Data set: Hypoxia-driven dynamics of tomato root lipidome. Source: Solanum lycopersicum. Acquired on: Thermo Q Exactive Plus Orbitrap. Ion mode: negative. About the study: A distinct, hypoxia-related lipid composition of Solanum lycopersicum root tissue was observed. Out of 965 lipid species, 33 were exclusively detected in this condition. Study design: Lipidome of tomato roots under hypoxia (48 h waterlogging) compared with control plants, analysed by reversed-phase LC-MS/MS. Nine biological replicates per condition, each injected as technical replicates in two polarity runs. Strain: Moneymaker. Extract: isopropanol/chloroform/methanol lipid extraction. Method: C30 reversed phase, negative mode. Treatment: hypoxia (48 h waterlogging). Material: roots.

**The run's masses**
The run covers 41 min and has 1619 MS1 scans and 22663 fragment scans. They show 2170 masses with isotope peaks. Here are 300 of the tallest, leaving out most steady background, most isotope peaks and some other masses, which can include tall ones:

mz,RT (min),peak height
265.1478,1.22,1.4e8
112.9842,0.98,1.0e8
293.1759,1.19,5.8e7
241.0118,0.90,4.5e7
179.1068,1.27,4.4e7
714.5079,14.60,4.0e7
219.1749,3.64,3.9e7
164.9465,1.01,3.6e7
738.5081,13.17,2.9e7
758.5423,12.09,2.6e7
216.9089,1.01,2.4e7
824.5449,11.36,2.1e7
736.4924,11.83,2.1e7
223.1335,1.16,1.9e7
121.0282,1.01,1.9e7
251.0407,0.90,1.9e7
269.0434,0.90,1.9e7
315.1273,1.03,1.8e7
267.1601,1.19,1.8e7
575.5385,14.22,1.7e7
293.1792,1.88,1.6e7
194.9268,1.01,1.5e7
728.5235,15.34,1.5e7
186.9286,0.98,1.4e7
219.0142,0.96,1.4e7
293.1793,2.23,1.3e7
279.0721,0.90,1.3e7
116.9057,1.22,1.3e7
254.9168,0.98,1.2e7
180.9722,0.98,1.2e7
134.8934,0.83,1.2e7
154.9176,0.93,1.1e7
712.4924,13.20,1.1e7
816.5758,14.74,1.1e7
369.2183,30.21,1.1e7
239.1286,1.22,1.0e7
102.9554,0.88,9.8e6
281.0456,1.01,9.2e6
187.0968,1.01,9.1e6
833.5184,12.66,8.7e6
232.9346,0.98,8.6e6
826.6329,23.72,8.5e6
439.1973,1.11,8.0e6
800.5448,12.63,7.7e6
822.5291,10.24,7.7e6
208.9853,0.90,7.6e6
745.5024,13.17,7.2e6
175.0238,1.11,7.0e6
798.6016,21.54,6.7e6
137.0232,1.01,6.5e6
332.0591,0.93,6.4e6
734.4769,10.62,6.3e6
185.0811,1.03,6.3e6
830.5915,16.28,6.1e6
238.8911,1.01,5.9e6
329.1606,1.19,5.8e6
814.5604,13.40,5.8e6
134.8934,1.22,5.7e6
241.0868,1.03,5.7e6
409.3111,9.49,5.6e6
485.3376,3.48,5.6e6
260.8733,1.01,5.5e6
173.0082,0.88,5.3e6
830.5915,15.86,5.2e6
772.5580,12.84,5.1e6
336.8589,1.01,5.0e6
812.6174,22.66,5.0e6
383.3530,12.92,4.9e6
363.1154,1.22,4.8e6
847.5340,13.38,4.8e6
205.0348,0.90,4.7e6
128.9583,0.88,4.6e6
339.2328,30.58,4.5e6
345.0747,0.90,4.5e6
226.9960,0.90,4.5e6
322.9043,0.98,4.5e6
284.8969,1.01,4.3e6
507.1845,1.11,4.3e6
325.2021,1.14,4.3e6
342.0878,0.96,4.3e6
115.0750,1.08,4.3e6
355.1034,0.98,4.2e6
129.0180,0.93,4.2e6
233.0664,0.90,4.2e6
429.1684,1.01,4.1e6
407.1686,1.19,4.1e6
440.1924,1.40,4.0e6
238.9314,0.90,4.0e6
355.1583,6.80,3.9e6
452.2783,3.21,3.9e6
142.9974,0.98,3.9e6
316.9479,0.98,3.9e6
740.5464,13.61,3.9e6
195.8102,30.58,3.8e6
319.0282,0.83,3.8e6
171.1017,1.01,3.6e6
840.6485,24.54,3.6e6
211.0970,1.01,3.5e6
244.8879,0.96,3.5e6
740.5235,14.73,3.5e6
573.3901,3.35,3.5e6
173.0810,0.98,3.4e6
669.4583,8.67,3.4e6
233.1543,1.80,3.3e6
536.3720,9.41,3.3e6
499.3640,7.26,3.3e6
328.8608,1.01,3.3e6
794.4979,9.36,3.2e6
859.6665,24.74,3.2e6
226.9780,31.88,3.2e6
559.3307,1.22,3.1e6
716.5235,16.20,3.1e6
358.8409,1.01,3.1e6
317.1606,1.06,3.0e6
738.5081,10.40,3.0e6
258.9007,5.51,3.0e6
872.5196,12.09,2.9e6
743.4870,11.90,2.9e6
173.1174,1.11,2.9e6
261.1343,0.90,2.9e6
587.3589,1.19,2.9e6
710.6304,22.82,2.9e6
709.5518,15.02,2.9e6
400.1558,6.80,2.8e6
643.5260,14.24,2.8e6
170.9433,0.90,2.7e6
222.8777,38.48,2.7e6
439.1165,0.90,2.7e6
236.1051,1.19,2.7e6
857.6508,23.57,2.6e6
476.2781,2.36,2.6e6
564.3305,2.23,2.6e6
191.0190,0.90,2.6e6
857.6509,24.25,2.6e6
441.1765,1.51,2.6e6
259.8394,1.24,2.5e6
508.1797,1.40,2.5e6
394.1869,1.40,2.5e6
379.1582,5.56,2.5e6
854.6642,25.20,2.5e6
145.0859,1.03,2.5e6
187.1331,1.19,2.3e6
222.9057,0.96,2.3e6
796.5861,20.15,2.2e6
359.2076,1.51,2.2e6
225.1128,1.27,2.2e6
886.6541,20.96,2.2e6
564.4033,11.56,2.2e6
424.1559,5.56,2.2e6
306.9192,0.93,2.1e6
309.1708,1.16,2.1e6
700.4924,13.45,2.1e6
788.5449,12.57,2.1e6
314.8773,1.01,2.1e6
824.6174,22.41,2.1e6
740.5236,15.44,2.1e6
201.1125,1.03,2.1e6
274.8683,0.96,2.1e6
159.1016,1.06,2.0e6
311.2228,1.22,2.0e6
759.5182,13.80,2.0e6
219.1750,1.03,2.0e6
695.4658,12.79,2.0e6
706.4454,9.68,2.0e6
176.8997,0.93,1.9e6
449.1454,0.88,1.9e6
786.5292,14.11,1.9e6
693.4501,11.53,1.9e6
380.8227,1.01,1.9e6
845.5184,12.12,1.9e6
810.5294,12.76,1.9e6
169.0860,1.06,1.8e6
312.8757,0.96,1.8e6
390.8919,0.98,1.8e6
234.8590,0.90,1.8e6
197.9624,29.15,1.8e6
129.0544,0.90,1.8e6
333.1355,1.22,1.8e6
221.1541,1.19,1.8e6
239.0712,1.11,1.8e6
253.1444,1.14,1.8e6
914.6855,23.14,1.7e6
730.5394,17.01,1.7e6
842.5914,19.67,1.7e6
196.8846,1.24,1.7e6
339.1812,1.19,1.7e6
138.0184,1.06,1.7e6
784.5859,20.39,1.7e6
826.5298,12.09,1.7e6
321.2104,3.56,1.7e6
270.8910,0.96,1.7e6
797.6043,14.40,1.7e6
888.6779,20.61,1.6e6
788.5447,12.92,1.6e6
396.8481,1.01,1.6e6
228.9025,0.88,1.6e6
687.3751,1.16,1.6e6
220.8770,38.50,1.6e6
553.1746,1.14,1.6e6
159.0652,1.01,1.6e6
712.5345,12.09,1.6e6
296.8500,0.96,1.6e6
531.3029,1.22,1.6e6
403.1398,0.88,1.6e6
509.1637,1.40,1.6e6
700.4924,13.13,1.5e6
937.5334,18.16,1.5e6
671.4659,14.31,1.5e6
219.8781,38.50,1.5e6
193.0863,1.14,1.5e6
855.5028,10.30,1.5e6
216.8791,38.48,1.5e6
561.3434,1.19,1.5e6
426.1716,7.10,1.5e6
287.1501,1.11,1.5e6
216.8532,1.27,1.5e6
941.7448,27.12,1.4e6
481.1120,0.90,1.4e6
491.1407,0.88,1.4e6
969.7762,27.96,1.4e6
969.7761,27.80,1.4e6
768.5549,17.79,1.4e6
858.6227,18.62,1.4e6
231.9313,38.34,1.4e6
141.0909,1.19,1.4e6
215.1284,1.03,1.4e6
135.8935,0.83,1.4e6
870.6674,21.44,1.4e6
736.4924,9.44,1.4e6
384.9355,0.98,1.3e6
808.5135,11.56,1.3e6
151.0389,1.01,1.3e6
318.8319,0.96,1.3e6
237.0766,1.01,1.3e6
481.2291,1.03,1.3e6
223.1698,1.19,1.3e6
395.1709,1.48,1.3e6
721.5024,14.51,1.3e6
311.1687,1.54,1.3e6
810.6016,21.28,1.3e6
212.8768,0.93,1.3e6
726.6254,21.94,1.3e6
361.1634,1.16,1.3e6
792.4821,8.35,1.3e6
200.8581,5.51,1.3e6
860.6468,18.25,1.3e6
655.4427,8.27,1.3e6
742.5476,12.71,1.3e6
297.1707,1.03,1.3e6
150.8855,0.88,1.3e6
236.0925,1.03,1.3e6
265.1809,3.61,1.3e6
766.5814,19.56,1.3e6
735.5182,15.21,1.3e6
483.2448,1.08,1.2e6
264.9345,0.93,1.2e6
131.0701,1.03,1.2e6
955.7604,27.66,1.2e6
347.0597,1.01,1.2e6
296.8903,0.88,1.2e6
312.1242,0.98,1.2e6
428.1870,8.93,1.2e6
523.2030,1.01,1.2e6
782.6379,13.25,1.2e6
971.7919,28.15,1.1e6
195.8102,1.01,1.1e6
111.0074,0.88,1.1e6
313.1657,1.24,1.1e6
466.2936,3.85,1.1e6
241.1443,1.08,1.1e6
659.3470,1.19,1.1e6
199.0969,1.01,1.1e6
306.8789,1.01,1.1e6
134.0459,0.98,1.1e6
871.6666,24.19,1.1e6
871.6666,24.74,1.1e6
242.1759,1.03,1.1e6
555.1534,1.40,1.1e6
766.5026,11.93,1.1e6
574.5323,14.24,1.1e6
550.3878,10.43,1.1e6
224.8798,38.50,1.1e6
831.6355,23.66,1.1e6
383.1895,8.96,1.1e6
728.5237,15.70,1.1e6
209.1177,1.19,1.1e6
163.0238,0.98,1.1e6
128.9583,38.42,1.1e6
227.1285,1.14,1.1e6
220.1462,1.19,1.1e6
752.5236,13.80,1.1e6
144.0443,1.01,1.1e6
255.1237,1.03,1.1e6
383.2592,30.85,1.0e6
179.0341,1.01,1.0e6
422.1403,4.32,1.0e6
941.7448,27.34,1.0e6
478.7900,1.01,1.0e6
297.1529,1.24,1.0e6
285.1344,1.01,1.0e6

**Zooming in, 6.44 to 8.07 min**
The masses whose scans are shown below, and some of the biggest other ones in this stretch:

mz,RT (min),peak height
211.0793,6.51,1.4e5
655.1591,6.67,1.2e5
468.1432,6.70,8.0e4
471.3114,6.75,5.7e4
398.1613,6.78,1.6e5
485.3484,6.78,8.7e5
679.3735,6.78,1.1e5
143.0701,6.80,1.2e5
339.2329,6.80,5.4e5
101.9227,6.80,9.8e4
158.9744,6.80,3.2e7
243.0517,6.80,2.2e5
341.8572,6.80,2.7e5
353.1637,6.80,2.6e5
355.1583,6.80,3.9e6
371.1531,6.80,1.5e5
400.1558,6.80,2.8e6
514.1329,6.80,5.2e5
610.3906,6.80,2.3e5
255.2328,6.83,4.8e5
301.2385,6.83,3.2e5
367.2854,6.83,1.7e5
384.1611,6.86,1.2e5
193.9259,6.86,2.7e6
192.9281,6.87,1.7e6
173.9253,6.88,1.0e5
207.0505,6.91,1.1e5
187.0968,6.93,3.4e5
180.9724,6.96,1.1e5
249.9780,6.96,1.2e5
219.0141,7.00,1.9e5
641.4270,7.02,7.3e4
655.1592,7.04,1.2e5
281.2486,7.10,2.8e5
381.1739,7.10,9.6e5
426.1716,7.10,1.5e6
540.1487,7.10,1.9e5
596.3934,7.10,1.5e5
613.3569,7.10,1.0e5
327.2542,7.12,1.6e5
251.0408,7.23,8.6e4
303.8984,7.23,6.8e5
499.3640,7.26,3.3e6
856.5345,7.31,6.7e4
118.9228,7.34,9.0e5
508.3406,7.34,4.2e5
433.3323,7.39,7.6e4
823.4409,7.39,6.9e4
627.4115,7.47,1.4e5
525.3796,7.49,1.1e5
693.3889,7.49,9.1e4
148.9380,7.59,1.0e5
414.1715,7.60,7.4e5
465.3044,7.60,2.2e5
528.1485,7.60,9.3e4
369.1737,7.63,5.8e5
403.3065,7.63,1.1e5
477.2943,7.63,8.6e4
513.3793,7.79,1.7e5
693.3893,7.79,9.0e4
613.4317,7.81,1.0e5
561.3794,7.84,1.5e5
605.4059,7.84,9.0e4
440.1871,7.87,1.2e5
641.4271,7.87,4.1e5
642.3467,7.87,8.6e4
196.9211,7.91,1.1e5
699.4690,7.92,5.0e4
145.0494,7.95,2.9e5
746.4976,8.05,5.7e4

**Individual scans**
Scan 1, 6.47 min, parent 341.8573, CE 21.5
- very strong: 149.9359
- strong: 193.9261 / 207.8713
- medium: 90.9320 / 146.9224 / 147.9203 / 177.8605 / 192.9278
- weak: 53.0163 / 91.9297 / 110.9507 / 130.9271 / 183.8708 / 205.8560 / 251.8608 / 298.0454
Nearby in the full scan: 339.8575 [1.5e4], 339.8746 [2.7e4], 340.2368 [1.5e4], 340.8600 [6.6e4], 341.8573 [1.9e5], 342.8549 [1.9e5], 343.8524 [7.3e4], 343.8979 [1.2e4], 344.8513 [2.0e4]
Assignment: Likely inorganic or metal-containing ion.

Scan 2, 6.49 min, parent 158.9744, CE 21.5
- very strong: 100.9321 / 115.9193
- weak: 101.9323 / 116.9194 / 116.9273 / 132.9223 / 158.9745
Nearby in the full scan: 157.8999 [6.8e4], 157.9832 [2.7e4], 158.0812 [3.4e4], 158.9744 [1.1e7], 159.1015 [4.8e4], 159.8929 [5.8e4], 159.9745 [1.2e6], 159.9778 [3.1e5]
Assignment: Likely inorganic or metal-containing ion.

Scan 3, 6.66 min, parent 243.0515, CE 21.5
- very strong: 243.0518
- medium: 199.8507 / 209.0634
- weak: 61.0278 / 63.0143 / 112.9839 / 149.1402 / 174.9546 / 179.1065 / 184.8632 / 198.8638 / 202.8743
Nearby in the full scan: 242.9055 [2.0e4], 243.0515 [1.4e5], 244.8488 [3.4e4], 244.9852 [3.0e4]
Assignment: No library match. No confident formula. Mass differences fit H2S to 209.0634.

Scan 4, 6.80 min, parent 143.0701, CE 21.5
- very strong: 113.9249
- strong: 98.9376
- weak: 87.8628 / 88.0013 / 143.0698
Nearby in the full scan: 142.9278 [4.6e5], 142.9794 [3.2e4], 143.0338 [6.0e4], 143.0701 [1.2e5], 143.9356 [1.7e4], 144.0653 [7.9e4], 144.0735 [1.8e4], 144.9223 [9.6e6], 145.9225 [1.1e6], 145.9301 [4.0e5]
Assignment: Likely inorganic or metal-containing ion. This scan alone may not settle the call. The spectrum may be mixed.

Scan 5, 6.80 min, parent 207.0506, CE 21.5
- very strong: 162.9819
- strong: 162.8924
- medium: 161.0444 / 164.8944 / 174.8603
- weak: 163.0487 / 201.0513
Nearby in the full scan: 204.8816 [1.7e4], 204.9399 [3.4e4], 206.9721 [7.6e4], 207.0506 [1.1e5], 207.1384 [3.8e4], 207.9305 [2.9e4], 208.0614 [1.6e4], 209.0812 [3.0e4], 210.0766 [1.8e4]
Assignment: Likely inorganic or metal-containing ion. The spectrum may be mixed.

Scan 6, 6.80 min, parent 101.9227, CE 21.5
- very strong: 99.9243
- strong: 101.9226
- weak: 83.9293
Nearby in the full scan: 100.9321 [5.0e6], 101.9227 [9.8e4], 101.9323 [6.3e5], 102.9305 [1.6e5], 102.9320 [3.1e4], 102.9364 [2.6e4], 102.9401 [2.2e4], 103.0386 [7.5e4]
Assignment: Likely inorganic or metal-containing ion. This scan alone may not settle the call. The spectrum may be mixed.

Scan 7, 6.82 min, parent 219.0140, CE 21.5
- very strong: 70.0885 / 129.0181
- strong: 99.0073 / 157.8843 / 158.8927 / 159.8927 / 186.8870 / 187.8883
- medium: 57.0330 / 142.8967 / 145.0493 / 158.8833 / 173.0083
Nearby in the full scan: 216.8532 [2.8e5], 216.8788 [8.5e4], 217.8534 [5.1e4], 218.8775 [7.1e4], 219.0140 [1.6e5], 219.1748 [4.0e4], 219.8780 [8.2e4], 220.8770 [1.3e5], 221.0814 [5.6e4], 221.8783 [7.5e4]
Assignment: Likely inorganic or metal-containing ion.

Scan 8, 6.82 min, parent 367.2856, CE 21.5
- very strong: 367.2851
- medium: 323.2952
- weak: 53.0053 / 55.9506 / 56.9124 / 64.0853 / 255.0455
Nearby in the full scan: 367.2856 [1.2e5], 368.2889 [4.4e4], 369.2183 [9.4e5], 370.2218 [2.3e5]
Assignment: Likely formula C22H40O4 ([M-H]-, ion C22H39O4-).
Peaks:
  367.2851 precursor
  323.2952 C21H39O2- (loss of CO2)
Ranked candidates for C22H40O4 [M-H]-:
  0.35 Octadecyl fumarate, CCCCCCCCCCCCCCCCCCOC(=O)C=CC(=O)O
  0.03 2,3-di(nonyl)but-2-enedioic acid, CCCCCCCCCC(C(=O)O)=C(CCCCCCCCC)C(=O)O
  0.62 none of these

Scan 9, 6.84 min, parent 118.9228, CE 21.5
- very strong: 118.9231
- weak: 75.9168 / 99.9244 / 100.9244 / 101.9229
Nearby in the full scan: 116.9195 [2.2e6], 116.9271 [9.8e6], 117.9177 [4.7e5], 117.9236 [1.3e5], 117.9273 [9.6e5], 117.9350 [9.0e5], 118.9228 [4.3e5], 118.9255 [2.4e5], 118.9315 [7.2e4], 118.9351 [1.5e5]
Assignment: Likely inorganic or metal-containing ion. The spectrum may be mixed.

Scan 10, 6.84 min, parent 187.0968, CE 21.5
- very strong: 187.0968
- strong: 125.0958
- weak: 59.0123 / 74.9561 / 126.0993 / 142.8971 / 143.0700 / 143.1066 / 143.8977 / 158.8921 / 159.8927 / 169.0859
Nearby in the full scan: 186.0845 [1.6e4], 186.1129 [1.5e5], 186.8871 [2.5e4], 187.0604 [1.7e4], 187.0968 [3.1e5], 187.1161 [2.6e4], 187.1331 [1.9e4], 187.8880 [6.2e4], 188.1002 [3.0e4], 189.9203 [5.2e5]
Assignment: Likely inorganic or metal-containing ion. This scan alone may not settle the call.

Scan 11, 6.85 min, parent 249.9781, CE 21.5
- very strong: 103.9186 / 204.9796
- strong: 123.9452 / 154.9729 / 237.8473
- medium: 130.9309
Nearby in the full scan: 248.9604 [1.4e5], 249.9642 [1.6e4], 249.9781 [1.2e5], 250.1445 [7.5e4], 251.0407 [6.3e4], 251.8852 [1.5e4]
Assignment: Likely inorganic or metal-containing ion.

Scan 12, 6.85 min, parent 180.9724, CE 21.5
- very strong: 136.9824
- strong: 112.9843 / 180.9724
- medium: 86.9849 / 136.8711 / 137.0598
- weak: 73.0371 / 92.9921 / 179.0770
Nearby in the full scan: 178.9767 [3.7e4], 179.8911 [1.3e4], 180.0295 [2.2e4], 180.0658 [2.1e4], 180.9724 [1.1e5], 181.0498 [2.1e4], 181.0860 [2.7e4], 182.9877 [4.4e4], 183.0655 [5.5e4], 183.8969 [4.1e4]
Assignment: Likely inorganic or metal-containing ion.

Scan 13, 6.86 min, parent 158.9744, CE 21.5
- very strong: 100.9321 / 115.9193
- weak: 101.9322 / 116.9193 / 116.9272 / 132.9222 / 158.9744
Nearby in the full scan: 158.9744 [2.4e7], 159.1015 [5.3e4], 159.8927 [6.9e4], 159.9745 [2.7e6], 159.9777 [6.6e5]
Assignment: Likely inorganic or metal-containing ion.

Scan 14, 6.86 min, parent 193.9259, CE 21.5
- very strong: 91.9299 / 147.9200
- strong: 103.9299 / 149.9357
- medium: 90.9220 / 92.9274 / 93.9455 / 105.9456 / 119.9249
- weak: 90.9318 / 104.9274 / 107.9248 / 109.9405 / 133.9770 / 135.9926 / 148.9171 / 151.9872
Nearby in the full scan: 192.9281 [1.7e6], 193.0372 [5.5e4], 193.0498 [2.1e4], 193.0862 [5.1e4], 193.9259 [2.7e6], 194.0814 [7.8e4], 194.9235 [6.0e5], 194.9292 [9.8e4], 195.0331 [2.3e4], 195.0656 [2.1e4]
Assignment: Likely inorganic or metal-containing ion.

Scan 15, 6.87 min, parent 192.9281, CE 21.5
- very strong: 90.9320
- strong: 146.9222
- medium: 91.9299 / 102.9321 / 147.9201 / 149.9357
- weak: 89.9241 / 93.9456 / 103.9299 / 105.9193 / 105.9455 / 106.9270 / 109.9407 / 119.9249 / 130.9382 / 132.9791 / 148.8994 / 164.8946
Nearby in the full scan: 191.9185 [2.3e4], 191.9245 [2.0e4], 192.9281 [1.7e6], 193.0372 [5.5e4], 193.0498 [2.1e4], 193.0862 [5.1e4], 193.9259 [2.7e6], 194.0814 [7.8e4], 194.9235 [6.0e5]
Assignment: Likely inorganic or metal-containing ion.

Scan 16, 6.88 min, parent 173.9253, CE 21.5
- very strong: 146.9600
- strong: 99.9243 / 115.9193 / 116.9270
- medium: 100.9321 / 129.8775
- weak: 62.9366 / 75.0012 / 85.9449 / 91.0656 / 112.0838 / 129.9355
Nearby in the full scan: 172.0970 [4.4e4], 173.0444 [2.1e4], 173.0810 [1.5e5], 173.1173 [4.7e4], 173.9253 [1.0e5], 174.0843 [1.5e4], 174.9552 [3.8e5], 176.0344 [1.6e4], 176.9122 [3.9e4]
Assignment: Likely inorganic or metal-containing ion.

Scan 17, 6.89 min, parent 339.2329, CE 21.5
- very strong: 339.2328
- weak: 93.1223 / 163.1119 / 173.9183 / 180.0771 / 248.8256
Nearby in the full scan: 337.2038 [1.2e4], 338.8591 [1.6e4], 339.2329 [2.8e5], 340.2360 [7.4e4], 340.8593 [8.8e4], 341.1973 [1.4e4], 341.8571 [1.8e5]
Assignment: Ion formula probably C23H31O2-.

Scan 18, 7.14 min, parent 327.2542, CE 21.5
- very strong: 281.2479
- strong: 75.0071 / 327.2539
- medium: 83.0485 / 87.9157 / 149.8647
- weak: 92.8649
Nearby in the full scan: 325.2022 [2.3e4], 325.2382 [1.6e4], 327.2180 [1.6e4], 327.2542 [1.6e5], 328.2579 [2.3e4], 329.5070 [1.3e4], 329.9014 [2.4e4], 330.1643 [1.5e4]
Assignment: Composition C19H35O4-; not identified further.
Peaks:
  327.2539 precursor
  281.2479 C18H33O2- (loss of CH2O2)

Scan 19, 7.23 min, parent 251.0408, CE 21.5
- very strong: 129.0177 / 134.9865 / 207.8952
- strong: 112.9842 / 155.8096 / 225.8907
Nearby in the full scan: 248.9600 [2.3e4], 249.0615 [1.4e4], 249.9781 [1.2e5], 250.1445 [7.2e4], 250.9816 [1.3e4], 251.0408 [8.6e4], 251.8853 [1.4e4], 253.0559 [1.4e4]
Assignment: Ion formula probably C8H11O9-. Much of the strong signal is not assigned to this ion.

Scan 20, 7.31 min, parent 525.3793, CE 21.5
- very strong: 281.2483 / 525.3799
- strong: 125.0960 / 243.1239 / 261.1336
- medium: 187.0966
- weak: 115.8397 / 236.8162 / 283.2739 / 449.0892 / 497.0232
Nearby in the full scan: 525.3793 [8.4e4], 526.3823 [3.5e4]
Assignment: Composition C30H53O7-; not identified further. Class: Glycerolipids.
Peaks:
  525.3799 precursor
  281.2483 C18H33O2-
  261.1336 C12H21O6-
  243.1239 C12H19O5-
  187.0966 C9H15O4-

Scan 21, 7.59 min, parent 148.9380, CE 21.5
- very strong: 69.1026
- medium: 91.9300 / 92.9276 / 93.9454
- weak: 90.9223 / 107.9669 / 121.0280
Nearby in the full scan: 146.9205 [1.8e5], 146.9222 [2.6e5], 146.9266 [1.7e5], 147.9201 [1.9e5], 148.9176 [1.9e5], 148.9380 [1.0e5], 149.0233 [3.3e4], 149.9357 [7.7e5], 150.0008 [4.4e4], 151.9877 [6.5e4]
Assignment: Likely inorganic or metal-containing ion. The spectrum may be mixed.

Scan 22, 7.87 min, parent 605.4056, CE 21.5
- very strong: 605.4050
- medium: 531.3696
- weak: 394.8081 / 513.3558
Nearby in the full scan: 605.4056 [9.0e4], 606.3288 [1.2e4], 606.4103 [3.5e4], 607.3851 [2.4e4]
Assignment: Composition C35H57O8-; not identified further. Class: Cinnamic acids and derivatives.
Peaks:
  605.4050 precursor
  531.3696 C32H51O6- (loss of C3H6O2)

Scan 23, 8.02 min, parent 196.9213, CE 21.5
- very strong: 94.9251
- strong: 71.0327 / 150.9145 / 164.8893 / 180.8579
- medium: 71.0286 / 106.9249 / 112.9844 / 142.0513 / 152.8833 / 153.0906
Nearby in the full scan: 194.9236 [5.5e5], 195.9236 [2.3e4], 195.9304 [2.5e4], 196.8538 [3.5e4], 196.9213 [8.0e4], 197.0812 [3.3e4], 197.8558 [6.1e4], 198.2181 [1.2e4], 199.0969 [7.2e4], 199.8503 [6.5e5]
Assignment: Likely inorganic or metal-containing ion.

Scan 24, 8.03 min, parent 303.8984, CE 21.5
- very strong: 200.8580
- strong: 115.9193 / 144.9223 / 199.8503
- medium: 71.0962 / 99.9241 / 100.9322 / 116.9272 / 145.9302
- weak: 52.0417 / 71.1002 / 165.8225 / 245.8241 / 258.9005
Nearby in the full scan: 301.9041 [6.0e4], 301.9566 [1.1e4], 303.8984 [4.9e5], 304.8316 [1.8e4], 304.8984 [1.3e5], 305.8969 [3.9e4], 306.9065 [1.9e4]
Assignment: Likely inorganic or metal-containing ion.

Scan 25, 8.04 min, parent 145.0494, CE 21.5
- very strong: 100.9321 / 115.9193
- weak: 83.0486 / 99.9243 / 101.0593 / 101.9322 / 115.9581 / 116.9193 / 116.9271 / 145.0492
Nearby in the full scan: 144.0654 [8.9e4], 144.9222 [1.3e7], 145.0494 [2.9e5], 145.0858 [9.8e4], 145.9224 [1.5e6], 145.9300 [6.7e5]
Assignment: Likely inorganic or metal-containing ion. The spectrum may be mixed.

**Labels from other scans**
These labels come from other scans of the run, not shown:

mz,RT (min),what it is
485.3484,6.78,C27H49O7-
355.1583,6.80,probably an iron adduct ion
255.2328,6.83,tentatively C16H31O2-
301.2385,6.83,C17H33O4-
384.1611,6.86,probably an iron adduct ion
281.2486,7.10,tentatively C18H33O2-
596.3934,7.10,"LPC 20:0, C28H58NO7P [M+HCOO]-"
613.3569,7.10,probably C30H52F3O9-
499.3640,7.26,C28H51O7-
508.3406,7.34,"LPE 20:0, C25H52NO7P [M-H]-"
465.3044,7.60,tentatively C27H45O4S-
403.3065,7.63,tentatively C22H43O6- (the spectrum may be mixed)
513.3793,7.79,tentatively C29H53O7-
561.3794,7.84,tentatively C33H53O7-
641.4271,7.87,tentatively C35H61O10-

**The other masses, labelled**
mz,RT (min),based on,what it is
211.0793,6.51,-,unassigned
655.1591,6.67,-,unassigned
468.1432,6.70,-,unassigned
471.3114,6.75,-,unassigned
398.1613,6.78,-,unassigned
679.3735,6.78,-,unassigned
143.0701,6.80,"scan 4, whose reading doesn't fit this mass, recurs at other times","unassigned (perhaps background, or a peak's tail)"
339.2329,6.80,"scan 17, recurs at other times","tentatively C23H31O2- (perhaps background, or a peak's tail)"
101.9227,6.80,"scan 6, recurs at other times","probably an inorganic or metal-containing ion (perhaps background, or a peak's tail)"
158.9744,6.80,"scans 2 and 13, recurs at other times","probably an inorganic or metal-containing ion (perhaps background, or a peak's tail)"
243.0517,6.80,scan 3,unassigned
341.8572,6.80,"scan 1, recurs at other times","probably an inorganic or metal-containing ion (perhaps background, or a peak's tail)"
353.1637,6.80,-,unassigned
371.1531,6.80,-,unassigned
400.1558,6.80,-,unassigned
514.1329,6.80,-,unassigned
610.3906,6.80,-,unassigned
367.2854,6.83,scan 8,probably C22H40O4 [M-H]-
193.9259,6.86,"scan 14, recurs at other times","probably an inorganic or metal-containing ion (perhaps background, or a peak's tail)"
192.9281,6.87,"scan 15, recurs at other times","probably an inorganic or metal-containing ion (perhaps background, or a peak's tail)"
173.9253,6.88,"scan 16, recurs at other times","probably an inorganic or metal-containing ion (perhaps background, or a peak's tail)"
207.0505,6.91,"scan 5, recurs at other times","probably an inorganic or metal-containing ion (perhaps background, or a peak's tail)"
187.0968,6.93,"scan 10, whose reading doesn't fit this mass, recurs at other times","unassigned (perhaps background, or a peak's tail)"
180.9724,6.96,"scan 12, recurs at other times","probably an inorganic or metal-containing ion (perhaps background, or a peak's tail)"
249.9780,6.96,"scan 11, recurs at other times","probably an inorganic or metal-containing ion (perhaps background, or a peak's tail)"
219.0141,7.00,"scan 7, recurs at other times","probably an inorganic or metal-containing ion (perhaps background, or a peak's tail)"
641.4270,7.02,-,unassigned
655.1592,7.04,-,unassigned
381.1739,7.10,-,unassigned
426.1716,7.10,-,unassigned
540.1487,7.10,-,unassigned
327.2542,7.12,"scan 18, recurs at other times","C19H35O4- (perhaps background, or a peak's tail)"
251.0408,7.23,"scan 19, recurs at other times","tentatively C8H11O9- (the spectrum may be mixed) (perhaps background, or a peak's tail)"
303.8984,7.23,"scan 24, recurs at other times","probably an inorganic or metal-containing ion (perhaps background, or a peak's tail)"
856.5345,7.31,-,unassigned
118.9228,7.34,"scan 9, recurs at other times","probably an inorganic or metal-containing ion (perhaps background, or a peak's tail)"
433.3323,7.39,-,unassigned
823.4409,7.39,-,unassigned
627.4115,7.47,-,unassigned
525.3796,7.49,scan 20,C30H53O7-
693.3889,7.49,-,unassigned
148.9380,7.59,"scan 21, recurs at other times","probably an inorganic or metal-containing ion (perhaps background, or a peak's tail)"
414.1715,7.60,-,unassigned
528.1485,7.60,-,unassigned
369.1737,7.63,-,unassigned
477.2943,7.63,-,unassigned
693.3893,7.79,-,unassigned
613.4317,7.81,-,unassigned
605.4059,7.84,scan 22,C35H57O8-
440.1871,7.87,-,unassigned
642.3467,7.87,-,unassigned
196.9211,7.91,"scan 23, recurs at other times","probably an inorganic or metal-containing ion (perhaps background, or a peak's tail)"
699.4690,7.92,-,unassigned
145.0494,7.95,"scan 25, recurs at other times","probably an inorganic or metal-containing ion (perhaps background, or a peak's tail)"
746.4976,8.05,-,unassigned